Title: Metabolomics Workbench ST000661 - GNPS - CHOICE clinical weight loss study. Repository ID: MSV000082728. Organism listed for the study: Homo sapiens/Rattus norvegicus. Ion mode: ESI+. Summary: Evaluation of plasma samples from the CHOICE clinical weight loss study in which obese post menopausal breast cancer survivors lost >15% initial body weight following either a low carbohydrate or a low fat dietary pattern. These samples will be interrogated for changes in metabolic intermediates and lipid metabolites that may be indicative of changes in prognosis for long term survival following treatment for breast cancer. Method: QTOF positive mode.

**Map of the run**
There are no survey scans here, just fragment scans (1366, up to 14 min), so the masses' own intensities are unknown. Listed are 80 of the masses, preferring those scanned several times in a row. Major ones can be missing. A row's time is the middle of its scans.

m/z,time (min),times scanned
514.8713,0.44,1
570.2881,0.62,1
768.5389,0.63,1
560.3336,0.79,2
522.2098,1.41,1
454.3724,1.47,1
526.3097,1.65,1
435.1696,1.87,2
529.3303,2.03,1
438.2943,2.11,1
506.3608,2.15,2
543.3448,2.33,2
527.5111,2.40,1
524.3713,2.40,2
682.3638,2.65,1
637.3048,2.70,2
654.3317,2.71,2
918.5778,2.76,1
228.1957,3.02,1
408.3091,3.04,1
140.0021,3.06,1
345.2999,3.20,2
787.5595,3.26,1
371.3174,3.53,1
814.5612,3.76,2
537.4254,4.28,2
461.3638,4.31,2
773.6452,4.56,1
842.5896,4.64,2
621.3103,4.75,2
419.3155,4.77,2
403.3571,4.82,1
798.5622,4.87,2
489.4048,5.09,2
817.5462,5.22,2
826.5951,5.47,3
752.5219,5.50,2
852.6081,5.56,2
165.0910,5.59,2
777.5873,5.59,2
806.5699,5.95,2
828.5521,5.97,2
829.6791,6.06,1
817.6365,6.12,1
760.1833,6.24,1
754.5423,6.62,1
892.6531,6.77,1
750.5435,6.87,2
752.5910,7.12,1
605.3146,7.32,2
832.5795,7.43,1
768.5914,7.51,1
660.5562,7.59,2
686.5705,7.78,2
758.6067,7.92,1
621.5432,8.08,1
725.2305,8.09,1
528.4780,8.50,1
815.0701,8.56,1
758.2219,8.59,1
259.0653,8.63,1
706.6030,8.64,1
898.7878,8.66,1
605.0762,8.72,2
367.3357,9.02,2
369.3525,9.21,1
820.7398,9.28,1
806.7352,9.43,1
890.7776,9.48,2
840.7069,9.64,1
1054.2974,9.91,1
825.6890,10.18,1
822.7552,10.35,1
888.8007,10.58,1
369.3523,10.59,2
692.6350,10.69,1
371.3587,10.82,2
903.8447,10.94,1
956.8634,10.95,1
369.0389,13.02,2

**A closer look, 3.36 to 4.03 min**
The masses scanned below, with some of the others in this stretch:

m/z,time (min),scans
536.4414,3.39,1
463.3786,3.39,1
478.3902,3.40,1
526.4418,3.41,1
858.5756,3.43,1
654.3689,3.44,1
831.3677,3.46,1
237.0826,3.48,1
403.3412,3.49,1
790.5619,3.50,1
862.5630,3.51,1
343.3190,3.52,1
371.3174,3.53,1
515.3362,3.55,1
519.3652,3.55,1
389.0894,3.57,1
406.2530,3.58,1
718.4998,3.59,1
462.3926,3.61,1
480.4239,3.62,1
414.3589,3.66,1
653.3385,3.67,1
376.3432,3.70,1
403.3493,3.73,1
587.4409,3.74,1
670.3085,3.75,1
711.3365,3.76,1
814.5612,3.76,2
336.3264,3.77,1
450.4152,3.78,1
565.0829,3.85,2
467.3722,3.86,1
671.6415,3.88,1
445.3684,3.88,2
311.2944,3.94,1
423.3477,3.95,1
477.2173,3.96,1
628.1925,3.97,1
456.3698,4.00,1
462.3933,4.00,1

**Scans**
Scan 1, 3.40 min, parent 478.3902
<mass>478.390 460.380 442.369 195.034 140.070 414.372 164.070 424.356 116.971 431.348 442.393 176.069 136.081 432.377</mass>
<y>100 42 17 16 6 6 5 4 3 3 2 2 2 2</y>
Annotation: Ion formula probably C29H52NO4+. Another ion of the same compound would help confirm this. Confidence 0.68.
Peak assignments: 414.372: C28H48NO+ (loss of CH2O2 + H2O) | 442.369: C29H48NO2+ (loss of 2 H2O) | 460.380: C29H50NO3+ (loss of H2O) | 478.390: C29H52NO4+ precursor

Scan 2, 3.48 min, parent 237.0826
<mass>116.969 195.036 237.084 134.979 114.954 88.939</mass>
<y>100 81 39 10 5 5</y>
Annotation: Reads as inorganic or metal-containing ion. Confidence 0.93.

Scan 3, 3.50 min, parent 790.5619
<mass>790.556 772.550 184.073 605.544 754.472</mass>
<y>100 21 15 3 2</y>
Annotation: Ion formula probably C42H81NO10P+. Confidence 0.82. Class: Glycerophospholipids.
Peak assignments: 184.073: C5H15NO4P+ | 772.550: C42H79NO9P+ (loss of H2O) | 790.556: C42H81NO10P+ precursor

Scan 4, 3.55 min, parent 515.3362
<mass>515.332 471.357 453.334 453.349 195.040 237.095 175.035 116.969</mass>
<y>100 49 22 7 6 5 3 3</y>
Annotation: Ion formula probably C29H48NaO6+. This scan alone may not settle the call.

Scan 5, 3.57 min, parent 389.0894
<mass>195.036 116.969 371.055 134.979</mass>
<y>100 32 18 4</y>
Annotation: Ion C18H15F2N4O2S+, likely [M+H]+ of C18H14F2N4O2S; structure open. Confidence 0.74.
Peak assignments: 116.969: C3FNOS+• | 371.055: C18H11F2N3O2S+•
Possible structures for C18H14F2N4O2S [M+H]+ (probability): CCOc1ccc2nc(NC(=O)c3ccc4nc(C(F)F)[nH]c4c3)sc2c1 0.43 | other 0.57

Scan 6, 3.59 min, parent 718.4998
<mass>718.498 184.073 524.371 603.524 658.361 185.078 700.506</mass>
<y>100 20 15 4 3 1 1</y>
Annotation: Ion formula probably C38H73NO9P+. Confidence 0.74.
Peak assignments: 184.073: C5H15NO4P+ | 524.371: C26H55NO7P+ | 718.498: C38H73NO9P+ precursor

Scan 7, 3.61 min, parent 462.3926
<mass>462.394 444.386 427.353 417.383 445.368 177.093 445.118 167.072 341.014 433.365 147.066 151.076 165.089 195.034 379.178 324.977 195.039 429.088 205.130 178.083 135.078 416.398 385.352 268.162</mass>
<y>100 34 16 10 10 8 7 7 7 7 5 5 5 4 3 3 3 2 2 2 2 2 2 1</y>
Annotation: Ion formula probably C29H52NO3+. This scan alone may not settle the call.

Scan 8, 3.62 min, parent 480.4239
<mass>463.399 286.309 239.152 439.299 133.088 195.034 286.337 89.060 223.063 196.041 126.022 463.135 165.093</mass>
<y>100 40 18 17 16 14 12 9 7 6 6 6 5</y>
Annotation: Ion formula probably C26H58NO6+. This scan alone may not settle the call. Confidence 0.72.
Peak assignments: 463.399: C26H55O6+ (loss of NH3)
Possible structures for C26H54O6 [M+NH4]+ (probability): 2-[2-[2-[2-(2-hexadecoxyethoxy)ethoxy]ethoxy]ethoxy]ethanol, CCCCCCCCCCCCCCCCOCCOCCOCCOCCOCCO 0.29 | other 0.71

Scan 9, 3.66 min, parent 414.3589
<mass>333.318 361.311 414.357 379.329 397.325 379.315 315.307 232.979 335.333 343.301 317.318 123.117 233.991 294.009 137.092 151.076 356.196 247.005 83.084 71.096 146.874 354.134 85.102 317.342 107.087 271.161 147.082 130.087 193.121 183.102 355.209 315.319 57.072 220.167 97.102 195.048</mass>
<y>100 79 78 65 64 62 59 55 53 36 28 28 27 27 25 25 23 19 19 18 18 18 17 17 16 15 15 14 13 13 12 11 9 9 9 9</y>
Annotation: Ion formula probably C24H48NO4+.

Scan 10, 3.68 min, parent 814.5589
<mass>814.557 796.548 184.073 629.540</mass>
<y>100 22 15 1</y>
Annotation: Ion C44H81NO10P+, likely [M+H]+ of C44H80NO10P; structure open. Confidence 0.81.
Peak assignments: 184.073: C5H15NO4P+ | 796.548: C44H79NO9P+ (loss of H2O) | 814.557: C44H81NO10P+ precursor

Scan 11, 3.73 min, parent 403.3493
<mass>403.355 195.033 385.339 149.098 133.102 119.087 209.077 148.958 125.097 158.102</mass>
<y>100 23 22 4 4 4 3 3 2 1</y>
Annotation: Precursor loses H2O to 385.339. Small ions: 133.102 C10H13+, 125.097 C8H13O+. Formula: undetermined. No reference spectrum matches.

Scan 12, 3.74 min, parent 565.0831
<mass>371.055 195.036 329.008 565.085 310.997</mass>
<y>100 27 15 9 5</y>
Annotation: Tentative formulas, best first: C27H22N2O8PS+, score 0.13. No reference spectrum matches.

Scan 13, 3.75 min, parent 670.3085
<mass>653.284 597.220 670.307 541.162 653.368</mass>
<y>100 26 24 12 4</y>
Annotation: Precursor loses NH3 to 653.284. Tentative formulas, best first: C36H45N3NaO8+, score 0.31; C36H43F3N3O6+, score 0.11. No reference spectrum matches.

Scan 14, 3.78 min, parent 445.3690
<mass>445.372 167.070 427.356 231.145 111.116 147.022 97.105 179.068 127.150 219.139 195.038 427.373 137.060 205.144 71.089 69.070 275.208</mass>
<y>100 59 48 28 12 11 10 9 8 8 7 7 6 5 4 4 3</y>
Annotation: Ion C29H49O3+, likely [M+H]+ of C29H48O3; structure open. This scan alone may not settle the call. Confidence 0.71.
Peak assignments: 69.070: C5H9+ | 111.116: C8H15+ | 137.060: C8H9O2+ | 167.070: C9H11O3+ | 219.139: C14H19O2+ | 427.356: C29H47O2+ (loss of H2O) | 445.372: C29H49O3+ precursor
Possible structures for C29H48O3 [M+H]+ (probability): b-hydroxy-4b-methyl-5a-cholest-7-ene-4a-carboxylate, CC(C)CCCC(C)C1CCC2C3=CCC4C(C)(CCC(O)C4(C)C(=O)O)C3CCC21C 0.28 | other 0.72

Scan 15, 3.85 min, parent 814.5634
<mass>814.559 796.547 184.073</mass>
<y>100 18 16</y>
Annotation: Ion C44H81NO10P+, likely [M+H]+ of C44H80NO10P; structure open. Confidence 0.80. Class: Glycerophospholipids.
Peak assignments: 184.073: C5H15NO4P+ | 796.547: C44H79NO9P+ (loss of H2O) | 814.559: C44H81NO10P+ precursor

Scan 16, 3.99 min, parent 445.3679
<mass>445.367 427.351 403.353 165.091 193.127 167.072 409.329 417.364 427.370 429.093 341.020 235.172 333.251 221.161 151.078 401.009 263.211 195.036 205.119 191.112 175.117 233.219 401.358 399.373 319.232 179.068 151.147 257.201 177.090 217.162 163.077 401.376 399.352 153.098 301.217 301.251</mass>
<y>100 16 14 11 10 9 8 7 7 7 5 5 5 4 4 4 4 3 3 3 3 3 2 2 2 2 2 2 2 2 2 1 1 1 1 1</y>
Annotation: Ion formula probably C29H49O3+.

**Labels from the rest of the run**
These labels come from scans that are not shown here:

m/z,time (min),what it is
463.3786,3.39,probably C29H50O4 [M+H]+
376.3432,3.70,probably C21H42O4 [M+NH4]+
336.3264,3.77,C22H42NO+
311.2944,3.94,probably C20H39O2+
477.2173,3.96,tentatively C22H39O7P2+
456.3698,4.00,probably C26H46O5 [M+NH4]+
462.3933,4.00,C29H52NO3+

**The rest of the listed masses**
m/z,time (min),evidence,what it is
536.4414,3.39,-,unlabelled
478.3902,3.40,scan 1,tentatively C29H52NO4+
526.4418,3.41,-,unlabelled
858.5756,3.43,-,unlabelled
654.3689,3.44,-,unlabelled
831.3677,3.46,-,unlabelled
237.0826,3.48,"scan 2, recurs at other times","probably an inorganic or metal-containing ion (perhaps background, or a peak's tail)"
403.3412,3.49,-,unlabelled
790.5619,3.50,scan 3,tentatively C42H81NO10P+
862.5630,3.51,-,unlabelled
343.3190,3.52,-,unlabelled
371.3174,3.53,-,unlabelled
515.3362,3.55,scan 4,tentatively C29H48NaO6+
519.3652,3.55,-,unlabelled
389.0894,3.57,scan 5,probably C18H14F2N4O2S [M+H]+
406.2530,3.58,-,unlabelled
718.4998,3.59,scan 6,tentatively C38H73NO9P+
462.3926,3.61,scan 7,tentatively C29H52NO3+
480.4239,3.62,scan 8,tentatively C26H58NO6+
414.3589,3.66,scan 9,tentatively C24H48NO4+
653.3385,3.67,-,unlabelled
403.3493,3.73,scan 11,unlabelled
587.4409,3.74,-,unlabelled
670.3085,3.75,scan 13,unlabelled
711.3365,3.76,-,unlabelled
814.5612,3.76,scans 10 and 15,probably C44H80NO10P [M+H]+
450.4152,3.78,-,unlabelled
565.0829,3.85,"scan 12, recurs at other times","unlabelled (perhaps background, or a peak's tail)"
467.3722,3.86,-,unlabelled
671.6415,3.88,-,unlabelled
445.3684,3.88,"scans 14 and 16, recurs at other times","probably C29H48O3 [M+H]+ (perhaps background, or a peak's tail)"
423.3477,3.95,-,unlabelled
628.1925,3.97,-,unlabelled